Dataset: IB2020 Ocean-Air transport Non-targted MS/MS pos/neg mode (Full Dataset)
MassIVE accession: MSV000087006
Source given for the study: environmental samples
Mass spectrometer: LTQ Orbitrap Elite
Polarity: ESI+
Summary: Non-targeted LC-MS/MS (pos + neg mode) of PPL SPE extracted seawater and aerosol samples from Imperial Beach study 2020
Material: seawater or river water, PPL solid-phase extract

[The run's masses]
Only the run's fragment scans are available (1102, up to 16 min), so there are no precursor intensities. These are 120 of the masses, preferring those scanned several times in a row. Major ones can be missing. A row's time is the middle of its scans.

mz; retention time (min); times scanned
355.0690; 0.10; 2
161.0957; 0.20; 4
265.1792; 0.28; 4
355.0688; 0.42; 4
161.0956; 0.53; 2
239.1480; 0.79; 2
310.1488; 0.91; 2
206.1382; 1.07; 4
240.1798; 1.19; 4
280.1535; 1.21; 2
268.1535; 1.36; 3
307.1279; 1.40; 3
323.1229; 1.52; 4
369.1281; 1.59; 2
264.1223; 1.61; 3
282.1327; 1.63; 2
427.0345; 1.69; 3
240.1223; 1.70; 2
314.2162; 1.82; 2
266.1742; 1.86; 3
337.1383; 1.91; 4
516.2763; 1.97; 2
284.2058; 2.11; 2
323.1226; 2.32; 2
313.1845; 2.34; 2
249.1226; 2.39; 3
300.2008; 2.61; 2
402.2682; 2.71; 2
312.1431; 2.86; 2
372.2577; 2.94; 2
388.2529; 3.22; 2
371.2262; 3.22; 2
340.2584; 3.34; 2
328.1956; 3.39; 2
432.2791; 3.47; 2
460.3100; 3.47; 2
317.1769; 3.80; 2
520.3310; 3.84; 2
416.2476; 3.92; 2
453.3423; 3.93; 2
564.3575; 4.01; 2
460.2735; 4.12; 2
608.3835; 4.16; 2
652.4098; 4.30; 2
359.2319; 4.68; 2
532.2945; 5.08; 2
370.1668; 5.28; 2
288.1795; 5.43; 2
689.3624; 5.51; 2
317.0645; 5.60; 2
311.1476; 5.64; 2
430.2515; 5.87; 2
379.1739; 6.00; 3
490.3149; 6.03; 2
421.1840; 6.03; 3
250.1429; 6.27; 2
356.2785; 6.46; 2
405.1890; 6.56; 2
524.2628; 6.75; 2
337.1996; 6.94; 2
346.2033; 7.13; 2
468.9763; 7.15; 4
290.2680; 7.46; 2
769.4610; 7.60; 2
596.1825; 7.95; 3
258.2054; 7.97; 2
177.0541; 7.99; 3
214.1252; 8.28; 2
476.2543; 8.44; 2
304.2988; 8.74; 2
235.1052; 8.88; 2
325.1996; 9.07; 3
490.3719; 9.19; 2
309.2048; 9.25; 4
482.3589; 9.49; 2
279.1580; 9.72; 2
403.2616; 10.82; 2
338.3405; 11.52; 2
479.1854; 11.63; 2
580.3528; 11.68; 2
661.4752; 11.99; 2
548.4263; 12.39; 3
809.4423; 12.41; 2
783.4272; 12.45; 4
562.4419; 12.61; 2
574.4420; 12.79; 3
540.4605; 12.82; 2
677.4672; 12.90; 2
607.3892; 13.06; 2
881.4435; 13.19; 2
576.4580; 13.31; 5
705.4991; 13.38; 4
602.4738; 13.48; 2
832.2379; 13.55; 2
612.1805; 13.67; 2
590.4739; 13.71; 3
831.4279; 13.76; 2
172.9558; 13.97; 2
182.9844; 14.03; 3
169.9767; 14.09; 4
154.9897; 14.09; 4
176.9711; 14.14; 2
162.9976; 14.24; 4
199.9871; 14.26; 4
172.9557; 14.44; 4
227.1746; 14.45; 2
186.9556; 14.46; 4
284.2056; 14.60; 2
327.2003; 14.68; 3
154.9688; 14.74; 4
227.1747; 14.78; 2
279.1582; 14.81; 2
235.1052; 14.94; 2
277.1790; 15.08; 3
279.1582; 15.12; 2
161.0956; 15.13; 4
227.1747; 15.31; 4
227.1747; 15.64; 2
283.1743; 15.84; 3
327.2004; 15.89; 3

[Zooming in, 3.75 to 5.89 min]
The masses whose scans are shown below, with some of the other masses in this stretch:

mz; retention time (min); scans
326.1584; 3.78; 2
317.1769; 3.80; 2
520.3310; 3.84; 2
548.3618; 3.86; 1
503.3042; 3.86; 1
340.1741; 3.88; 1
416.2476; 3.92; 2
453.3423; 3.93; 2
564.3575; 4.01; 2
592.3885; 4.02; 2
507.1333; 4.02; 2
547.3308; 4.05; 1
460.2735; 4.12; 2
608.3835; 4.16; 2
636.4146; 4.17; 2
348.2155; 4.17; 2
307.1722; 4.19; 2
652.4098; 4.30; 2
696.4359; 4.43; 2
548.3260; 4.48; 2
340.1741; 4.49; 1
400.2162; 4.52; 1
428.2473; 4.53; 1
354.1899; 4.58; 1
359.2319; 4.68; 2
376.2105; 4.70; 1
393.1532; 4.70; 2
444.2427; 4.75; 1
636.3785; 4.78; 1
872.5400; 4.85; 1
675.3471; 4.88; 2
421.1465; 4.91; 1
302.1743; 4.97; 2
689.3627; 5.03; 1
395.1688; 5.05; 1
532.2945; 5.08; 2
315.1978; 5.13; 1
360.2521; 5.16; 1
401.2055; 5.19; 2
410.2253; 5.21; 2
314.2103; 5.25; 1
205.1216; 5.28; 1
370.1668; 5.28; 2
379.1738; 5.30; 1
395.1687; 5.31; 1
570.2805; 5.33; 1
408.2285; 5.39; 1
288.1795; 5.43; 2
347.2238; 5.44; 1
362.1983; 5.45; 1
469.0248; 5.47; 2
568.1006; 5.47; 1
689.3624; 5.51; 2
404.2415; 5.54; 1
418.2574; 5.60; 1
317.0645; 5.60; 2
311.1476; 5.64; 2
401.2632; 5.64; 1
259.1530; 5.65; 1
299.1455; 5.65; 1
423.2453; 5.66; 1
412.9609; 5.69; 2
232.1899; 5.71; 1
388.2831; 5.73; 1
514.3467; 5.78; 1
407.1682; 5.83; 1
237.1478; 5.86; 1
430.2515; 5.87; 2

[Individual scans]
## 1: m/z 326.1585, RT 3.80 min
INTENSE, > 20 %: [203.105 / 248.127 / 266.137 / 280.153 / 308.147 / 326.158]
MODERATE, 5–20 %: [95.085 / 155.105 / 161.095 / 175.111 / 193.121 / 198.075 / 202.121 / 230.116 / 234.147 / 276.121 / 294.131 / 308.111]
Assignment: Likely formula C16H23NO6 ([M+H]+, ion C16H24NO6+). Likely class: Carboxylic acids and derivatives.
Peaks: 326.158 precursor | 308.147 C16H22NO5+ | 294.131 C15H20NO5+ | 280.153 C15H22NO4+ | 276.121 C15H18NO4+ | 266.137 C14H20NO4+ | 248.127 C14H18NO3+ | 234.147 C14H20NO2+ | 230.116 C14H16NO2+ | 203.105 C13H15O2+ | 202.121 C13H16NO+ | 198.075 C9H12NO4+ | 193.121 C12H17O2+ | 175.111 C12H15O+ | 161.095 C11H13O+ | 155.105 C9H15O2+ | 95.085 C7H11+

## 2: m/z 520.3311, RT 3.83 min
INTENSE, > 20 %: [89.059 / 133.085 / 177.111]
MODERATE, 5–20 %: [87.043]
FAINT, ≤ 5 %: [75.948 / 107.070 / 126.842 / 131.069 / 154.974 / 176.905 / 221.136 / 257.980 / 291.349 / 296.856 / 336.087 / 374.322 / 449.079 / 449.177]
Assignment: undecaethylene glycol, C22H46O12, [M+NH4]+, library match (level 2). SMILES OCCOCCOCCOCCOCCOCCOCCOCCOCCOCCOCCO. Belongs to Organic oxygen compounds / Organooxygen compounds.
Peaks: 221.136 C10H21O5+ from *CCOCCOCCOCCOCCO | 177.111 C8H17O4+ from *CCOCCOCCOCCO | 133.085 C6H13O3+ from *CCOCCOCCO | 131.069 C6H11O3+ | 89.059 C4H9O2+ from *CCOCCO | 87.043 C4H7O2+

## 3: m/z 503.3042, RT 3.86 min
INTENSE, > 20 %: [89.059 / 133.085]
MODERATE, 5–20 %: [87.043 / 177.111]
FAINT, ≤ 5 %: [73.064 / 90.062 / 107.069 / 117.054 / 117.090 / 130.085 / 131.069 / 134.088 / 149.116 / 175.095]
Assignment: Appears at about the same time as scan 2, and the two masses fit one molecule, C22H46O12, as [M+NH4]+ there and [M+H]+ here. Level 2: undecaethylene glycol | C22H46O12 | [M+H]+ | OCCOCCOCCOCCOCCOCCOCCOCCOCCOCCOCCO. Class: Organooxygen compounds.
Peaks: 177.111 C8H17O4+ from *CCOCCOCCOCCO | 175.095 C8H15O4+ | 133.085 C6H13O3+ from *CCOCCOCCO | 131.069 C6H11O3+ | 117.090 C6H13O2+ | 107.069 C4H11O3+ from *OCCOCCO | 89.059 C4H9O2+ from *CCOCCO | 87.043 C4H7O2+

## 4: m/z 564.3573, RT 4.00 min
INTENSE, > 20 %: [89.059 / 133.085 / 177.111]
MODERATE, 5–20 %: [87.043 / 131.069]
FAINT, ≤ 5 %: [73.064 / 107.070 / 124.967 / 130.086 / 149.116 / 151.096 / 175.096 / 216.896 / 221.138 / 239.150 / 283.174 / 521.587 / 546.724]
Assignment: C24H50O13, [M+NH4]+: dodecaethylene glycol or an isomer (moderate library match). OCCOCCOCCOCCOCCOCCOCCOCCOCCOCCOCCOCCO. (Organic oxygen compounds > Organooxygen compounds).
Peaks: 177.111 C8H17O4+ | 175.096 C8H15O4+ | 133.085 C6H13O3+ | 131.069 C6H11O3+ | 89.059 C4H9O2+ | 87.043 C4H7O2+ | 73.064 C4H9O+

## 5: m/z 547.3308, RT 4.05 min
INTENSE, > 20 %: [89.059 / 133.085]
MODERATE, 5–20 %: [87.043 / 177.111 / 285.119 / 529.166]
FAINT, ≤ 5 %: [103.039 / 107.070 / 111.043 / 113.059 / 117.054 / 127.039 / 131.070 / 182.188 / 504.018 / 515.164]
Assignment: Elutes with scan 4, and together they fit one molecule, C24H50O13, as [M+NH4]+ there and [M+H]+ here. [M+H]+ of C24H50O13, probably dodecaethylene glycol, OCCOCCOCCOCCOCCOCCOCCOCCOCCOCCOCCOCCO. Likely class: Organooxygen compounds.
Peaks: 177.111 C8H17O4+ from *CCOCCOCCOCCO | 133.085 C6H13O3+ from *CCOCCOCCO | 117.054 C5H9O3+ | 107.070 C4H11O3+ from *OCCOCCO | 89.059 C4H9O2+ from *CCOCCO | 87.043 C4H7O2+
Chance of each structure for C24H50O13 [M+H]+: dodecaethylene glycol, OCCOCCOCCOCCOCCOCCOCCOCCOCCOCCOCCOCCO (0.83) | other (0.17)

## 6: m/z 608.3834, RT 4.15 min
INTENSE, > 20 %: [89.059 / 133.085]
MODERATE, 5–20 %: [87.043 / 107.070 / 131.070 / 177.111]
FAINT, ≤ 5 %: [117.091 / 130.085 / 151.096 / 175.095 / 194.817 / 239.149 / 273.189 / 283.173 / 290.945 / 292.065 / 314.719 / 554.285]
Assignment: Best structure, with high confidence: HO-PEG13-OH, OCCOCCOCCOCCOCCOCCOCCOCCOCCOCCOCCOCCOCCO (C26H54O14, [M+NH4]+). Likely class: Organooxygen compounds.
Peaks: 177.111 C8H17O4+ from *CCOCCOCCOCCO | 133.085 C6H13O3+ from *CCOCCOCCO | 131.070 C6H11O3+ | 107.070 C4H11O3+ from *OCCOCCO | 89.059 C4H9O2+ from *CCOCCO | 87.043 C4H7O2+
Chance of each structure for C26H54O14 [M+NH4]+: HO-PEG13-OH, OCCOCCOCCOCCOCCOCCOCCOCCOCCOCCOCCOCCOCCO (0.96) | other (0.04)

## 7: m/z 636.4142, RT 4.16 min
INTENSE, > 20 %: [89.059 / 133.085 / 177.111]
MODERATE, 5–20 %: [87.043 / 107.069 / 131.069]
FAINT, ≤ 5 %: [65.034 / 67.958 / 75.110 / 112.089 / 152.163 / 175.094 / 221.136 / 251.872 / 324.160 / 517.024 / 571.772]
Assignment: Likely formula C28H58O14 ([M+NH4]+, ion C28H62NO14+). Likely class: Organooxygen compounds.
Peaks: 177.111 C8H17O4+ | 133.085 C6H13O3+ | 131.069 C6H11O3+ | 107.069 C4H11O3+ | 89.059 C4H9O2+ | 87.043 C4H7O2+
Chance of each structure for C28H58O14 [M+NH4]+: CCOCCOCCOCCOCCOCCOCCOCCOCCOCCOCCOCCOCCOCCO (0.19) | OCCOCCOCCOCCOCCOCCOCCCCOCCOCCOCCOCCOCCOCCO (in silico) (0.13) | other (0.68)

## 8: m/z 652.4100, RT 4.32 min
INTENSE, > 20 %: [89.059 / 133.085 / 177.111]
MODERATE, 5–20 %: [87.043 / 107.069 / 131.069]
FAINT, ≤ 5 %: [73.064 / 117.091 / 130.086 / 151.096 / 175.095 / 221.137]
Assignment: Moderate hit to HO-PEG14-OH, OCCOCCOCCOCCOCCOCCOCCOCCOCCOCCOCCOCCOCCOCCO; C28H58O15 as [M+NH4]+. The formula is firmer than the structure.
Peaks: 221.137 C10H21O5+ | 177.111 C8H17O4+ | 175.095 C8H15O4+ | 133.085 C6H13O3+ | 131.069 C6H11O3+ | 117.091 C6H13O2+ | 89.059 C4H9O2+ | 87.043 C4H7O2+ | 73.064 C4H9O+

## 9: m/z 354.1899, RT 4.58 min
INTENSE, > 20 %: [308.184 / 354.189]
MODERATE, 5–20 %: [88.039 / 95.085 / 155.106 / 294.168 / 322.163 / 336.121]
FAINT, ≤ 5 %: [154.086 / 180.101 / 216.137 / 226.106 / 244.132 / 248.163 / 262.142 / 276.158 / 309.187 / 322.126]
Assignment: Likely formula C18H27NO6 ([M+H]+, ion C18H28NO6+). Likely class: Carboxylic acids and derivatives.
Peaks: 354.189 precursor | 322.163 C17H24NO5+ | 308.184 C17H26NO4+ | 294.168 C16H24NO4+ | 248.163 C15H22NO2+ | 226.106 C11H16NO4+ | 216.137 C14H18NO+ | 155.106 C9H15O2+ | 95.085 C7H11+ | 88.039 C3H6NO2+

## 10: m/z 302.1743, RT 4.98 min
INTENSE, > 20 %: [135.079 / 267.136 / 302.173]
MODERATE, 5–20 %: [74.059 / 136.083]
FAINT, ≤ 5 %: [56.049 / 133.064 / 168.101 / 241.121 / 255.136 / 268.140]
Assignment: Composition C18H24NO3+; not identified further. Likely class: Benzene and substituted derivatives.
Peaks: 302.173 precursor | 267.136 C18H19O2+ | 168.101 C9H14NO2+ | 135.079 C9H11O+ | 74.059 C3H8NO+

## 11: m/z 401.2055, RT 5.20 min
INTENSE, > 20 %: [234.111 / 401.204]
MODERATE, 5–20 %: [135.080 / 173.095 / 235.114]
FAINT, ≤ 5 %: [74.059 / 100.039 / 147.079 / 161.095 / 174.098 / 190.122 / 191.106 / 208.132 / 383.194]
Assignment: Likely formula C22H28N2O5 ([M+H]+, ion C22H29N2O5+).
Peaks: 401.204 precursor | 234.111 C13H16NO3+ | 173.095 C12H13O+ | 161.095 C11H13O+ | 135.080 C9H11O+ | 74.059 C3H8NO+
Chance of each structure for C22H28N2O5 [M+H]+: CC(Cc1ccc(OCC2CNC(=O)O2)cc1)NCC(O)COc1ccccc1 (in silico) (0.20) | other (0.80)

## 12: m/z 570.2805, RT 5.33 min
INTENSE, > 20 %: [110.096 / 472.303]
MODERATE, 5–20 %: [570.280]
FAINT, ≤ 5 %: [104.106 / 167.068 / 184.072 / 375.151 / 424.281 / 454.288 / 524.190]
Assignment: Mass differences fit H3PO4 to 472.303. Formula candidates: C28H45NO9P+, score 0.72. If right, neutral C28H44NO9P, [M+H]+. If C28H45NO9P+: peaks explained: 472.303 C28H42NO5+, 184.072 C5H15NO4P+, 110.096 C7H12N+.

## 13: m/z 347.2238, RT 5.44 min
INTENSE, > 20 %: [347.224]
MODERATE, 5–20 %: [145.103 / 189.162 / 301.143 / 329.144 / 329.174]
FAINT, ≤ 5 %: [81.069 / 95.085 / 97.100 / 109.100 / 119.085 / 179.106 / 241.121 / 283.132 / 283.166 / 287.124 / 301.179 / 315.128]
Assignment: Fragments with one fitting formula: 119.085 C9H11+, 109.100 C8H13+, 97.100 C7H13+, 95.085 C7H11+, 81.069 C6H9+.

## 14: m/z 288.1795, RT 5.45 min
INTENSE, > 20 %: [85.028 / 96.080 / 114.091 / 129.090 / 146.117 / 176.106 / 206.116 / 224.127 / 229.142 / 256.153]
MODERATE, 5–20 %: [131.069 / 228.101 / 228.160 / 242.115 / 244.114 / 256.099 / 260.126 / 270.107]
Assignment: [M+H]+ of CAR 7:1;O, C14H25NO5 (rule-based lipid annotation).
Peaks: 256.153 C13H22NO4+ | 229.142 C12H21O4+ | 224.127 C12H18NO3+ | 206.116 C12H16NO2+ | 176.106 C11H14NO+ | 146.117 C7H16NO2+ | 131.069 C6H11O3+ | 129.090 C7H13O2+ | 114.091 C6H12NO+ | 96.080 C6H10N+ | 85.028 C4H5O2+

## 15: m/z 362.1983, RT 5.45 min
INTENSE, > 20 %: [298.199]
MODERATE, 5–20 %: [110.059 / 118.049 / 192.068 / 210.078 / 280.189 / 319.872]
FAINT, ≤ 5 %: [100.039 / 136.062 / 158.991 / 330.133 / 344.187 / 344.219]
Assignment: Tentative composition C17H32NO5S+. This scan alone may not settle the call.
Peaks: 344.187 C17H30NO4S+ | 298.199 C16H28NO4+ | 280.189 C16H26NO3+ | 210.078 C7H16NO4S+ | 192.068 C7H14NO3S+ | 118.049 C4H8NO3+ | 110.059 C6H8NO+

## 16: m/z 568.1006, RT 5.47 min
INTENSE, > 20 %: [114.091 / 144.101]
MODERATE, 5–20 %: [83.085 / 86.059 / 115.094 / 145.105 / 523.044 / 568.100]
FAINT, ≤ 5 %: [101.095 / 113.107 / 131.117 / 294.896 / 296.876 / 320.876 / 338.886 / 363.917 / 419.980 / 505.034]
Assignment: Fragments with one fitting formula: 144.101 C7H14NO2+, 114.091 C6H12NO+, 86.059 C4H8NO+, 83.085 C6H11+.

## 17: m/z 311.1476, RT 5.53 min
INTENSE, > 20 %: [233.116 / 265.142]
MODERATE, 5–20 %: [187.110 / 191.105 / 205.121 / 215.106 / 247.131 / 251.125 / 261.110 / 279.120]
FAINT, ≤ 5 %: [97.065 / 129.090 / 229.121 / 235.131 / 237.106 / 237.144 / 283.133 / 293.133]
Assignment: Likely formula C16H22O6 ([M+H]+, ion C16H23O6+).
Peaks: 279.120 C15H19O5+ | 265.142 C15H21O4+ | 261.110 C15H17O4+ | 251.125 C14H19O4+ | 247.131 C15H19O3+ | 233.116 C14H17O3+ | 215.106 C14H15O2+ | 205.121 C13H17O2+ | 191.105 C12H15O2+ | 187.110 C13H15O+

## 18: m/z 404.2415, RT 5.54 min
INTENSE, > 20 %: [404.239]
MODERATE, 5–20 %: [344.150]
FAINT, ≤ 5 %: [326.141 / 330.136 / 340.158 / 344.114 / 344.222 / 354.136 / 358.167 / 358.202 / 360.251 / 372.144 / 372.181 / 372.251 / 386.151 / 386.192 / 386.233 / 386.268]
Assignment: Mass differences fit CO2 to 360.251.

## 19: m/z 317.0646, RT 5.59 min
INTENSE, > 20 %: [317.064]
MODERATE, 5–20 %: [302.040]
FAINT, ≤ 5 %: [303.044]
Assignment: Composition C16H13O7+; not identified further. Likely class: Flavonoids.
Peaks: 317.064 precursor | 302.040 C15H10O7+•

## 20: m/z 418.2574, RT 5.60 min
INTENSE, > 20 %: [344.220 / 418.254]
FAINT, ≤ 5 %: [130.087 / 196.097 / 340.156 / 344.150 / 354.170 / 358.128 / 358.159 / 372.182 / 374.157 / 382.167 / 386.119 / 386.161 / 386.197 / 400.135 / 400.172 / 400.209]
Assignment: Likely formula C24H35NO5 ([M+H]+, ion C24H36NO5+).
Peaks: 418.254 precursor | 344.220 C21H30NO3+

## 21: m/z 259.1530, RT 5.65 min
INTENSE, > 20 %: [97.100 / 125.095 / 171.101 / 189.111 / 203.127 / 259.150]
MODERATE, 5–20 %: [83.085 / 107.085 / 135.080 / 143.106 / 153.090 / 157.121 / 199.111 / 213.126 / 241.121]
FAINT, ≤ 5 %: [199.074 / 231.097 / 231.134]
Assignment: Likely formula C13H22O5 ([M+H]+, ion C13H23O5+).
Peaks: 259.150 precursor | 203.127 C10H19O4+ | 189.111 C9H17O4+ | 171.101 C9H15O3+ | 157.121 C9H17O2+ | 153.090 C9H13O2+ | 143.106 C8H15O2+ | 135.080 C9H11O+ | 125.095 C8H13O+ | 107.085 C8H11+ | 97.100 C7H13+ | 83.085 C6H11+

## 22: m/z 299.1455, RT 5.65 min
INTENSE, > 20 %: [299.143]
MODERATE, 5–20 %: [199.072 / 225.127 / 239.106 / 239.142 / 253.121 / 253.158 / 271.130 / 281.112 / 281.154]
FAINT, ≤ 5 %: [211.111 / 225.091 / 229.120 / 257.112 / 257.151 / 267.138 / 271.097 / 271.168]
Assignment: No confident match or formula.

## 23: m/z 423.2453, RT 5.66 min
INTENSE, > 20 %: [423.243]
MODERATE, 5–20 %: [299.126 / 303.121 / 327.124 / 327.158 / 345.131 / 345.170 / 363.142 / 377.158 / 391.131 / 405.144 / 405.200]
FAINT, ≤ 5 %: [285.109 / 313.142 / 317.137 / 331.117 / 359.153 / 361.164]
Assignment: Composition C20H36N2NaO6+; not identified further. Another ion of the same compound would help confirm this.

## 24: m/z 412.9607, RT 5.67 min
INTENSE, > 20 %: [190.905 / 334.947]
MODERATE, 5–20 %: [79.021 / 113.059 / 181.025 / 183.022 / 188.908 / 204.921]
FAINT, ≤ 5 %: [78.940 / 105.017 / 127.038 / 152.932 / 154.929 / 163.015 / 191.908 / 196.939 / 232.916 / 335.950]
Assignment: Reads as inorganic or metal-containing ion.

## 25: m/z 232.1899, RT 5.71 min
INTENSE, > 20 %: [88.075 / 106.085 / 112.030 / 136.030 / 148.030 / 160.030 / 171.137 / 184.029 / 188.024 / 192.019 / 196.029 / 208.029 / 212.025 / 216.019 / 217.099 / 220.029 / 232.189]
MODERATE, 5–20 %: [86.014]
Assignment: Likely formula C12H25NO3 ([M+H]+, ion C12H26NO3+).

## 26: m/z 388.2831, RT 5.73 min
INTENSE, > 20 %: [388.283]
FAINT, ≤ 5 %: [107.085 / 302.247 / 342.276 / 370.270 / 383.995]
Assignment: Composition C24H38NO3+; not identified further.

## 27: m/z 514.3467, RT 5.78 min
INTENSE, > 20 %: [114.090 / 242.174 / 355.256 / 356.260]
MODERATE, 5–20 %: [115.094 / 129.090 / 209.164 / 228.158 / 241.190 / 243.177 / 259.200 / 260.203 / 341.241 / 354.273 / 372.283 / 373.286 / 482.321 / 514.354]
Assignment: [M+H]+ of C26H47N3O7, probably COC(=O)CCCCCNC(=O)CCCCCNC(=O)CCCCCNC(=O)CCCCC(=O)OC. Likely class: Fatty Acyls.
Peaks: 372.283 C19H38N3O4+ from *NCCCCCC(=O)NCCCCCC(=O)NCCCCCC(=O)OC | 355.256 C19H35N2O4+ from *CCCCCC(=O)NCCCCCC(=O)NCCCCCC(=O)OC | 354.273 C19H36N3O3+ | 341.241 C18H33N2O4+ | 259.200 C13H27N2O3+ from *NCCCCCC(=O)NCCCCCC(=O)OC | 242.174 C13H24NO3+ from *CCCCCC(=O)NCCCCCC(=O)OC | 241.190 C13H25N2O2+ | 228.158 C12H22NO3+ | 209.164 C12H21N2O+ | 129.090 C7H13O2+ from *CCCCCC(=O)OC | 114.090 C6H12NO+
Chance of each structure for C26H47N3O7 [M+H]+: COC(=O)CCCCCNC(=O)CCCCCNC(=O)CCCCCNC(=O)CCCCC(=O)OC (0.73) | other (0.27)

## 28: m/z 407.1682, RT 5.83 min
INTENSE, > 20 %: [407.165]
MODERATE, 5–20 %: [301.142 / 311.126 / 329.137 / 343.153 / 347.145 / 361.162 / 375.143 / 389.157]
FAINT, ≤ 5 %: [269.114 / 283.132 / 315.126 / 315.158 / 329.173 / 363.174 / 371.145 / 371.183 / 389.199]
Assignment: Composition C21H27O8+; not identified further.

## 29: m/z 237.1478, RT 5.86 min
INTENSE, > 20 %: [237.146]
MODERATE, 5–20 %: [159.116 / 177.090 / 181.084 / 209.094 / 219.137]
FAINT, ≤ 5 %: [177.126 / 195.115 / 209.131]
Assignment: Likely formula C14H20O3 ([M+H]+, ion C14H21O3+).
Peaks: 237.146 precursor | 219.137 C14H19O2+ | 181.084 C10H13O3+ | 177.126 C12H17O+ | 177.090 C11H13O2+ | 159.116 C12H15+

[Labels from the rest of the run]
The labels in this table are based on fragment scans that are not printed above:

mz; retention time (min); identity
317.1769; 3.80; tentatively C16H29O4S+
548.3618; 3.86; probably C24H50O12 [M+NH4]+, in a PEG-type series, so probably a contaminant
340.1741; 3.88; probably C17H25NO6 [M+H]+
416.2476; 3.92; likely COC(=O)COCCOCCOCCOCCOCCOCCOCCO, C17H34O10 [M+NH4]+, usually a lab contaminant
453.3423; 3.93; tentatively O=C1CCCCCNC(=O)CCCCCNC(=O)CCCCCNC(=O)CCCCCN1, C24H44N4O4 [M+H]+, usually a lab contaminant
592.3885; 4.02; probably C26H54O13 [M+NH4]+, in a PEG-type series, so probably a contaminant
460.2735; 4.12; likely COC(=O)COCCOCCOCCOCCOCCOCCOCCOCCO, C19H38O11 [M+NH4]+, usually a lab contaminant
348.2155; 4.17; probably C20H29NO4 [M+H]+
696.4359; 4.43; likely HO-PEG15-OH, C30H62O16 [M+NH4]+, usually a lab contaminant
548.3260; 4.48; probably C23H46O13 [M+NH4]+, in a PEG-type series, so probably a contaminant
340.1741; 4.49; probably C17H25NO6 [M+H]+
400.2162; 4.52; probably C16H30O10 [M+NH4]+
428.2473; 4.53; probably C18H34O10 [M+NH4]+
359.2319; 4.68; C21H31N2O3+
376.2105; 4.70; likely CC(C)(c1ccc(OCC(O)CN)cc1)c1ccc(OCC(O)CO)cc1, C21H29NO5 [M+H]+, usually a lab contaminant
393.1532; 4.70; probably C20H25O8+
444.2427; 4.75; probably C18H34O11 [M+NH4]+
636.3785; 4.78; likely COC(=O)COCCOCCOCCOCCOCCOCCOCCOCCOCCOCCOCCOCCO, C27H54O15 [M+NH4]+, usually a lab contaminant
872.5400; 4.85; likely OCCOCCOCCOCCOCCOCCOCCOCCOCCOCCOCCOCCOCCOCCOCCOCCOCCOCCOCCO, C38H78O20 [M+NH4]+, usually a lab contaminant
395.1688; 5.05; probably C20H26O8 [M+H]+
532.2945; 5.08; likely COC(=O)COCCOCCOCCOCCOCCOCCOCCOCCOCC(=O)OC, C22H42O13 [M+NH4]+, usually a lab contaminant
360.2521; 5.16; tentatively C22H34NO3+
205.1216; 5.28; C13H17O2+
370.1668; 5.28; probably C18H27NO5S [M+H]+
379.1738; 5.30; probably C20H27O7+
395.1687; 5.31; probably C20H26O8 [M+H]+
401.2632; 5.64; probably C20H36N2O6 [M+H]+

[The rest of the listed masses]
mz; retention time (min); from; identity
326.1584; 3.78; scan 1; probably C16H23NO6 [M+H]+
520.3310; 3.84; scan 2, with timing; probably [M+NH4]+ of the molecule that gives 503.3042 (putatively undecaethylene glycol), usually a lab contaminant
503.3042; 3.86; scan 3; putatively undecaethylene glycol, C22H46O12 [M+H]+, usually a lab contaminant
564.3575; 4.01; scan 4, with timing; probably [M+NH4]+ of the molecule that gives 547.3308 (likely dodecaethylene glycol), usually a lab contaminant
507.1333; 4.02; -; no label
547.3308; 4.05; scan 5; likely dodecaethylene glycol, C24H50O13 [M+H]+, usually a lab contaminant
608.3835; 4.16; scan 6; HO-PEG13-OH, C26H54O14 [M+NH4]+, usually a lab contaminant
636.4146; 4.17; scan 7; probably C28H58O14 [M+NH4]+, in a PEG-type series, so probably a contaminant
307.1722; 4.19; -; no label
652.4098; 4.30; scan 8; tentatively HO-PEG14-OH or an isomer, C28H58O15 [M+NH4]+, usually a lab contaminant
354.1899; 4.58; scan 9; probably C18H27NO6 [M+H]+
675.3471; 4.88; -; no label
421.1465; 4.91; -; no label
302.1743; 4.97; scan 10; C18H24NO3+
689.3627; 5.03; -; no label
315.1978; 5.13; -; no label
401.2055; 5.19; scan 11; probably C22H28N2O5 [M+H]+
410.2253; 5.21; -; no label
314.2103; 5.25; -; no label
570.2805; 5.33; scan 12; no label
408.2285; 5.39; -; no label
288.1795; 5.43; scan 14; CAR 7:1;O, C14H25NO5 [M+H]+
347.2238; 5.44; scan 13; no label
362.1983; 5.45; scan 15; tentatively C17H32NO5S+
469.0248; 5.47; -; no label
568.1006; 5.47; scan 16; no label
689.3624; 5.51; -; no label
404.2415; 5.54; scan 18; no label
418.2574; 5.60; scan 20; probably C24H35NO5 [M+H]+
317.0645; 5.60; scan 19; C16H13O7+
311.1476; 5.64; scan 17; probably C16H22O6 [M+H]+
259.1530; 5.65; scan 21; probably C13H22O5 [M+H]+
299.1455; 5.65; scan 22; no label
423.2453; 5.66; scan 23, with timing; probably [M+Na]+ of the molecule that gives 401.2632 (C20H36N2O6)
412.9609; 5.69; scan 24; probably an inorganic or metal-containing ion
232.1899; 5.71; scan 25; probably C12H25NO3 [M+H]+
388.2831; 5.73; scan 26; probably C24H38NO3+
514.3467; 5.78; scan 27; likely COC(=O)CCCCCNC(=O)CCCCCNC(=O)CCCCCNC(=O)CCCCC(=O)OC, C26H47N3O7 [M+H]+, usually a lab contaminant
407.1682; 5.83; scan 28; probably C21H27O8+
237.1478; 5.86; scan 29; probably C14H20O3 [M+H]+
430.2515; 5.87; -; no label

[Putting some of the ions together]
- At 3.86 min, 2 masses probably come from one molecule, putatively undecaethylene glycol (C22H46O12), usually a lab contaminant: 503.3042 [M+H]+ and 520.3310 [M+NH4]+.
- At 4.05 min, 2 masses probably come from one molecule, likely dodecaethylene glycol (C24H50O13), usually a lab contaminant: 547.3308 [M+H]+ and 564.3575 [M+NH4]+.
- At 5.64 min, 2 masses probably come from one molecule, C20H36N2O6: 401.2632 [M+H]+ and 423.2453 [M+Na]+.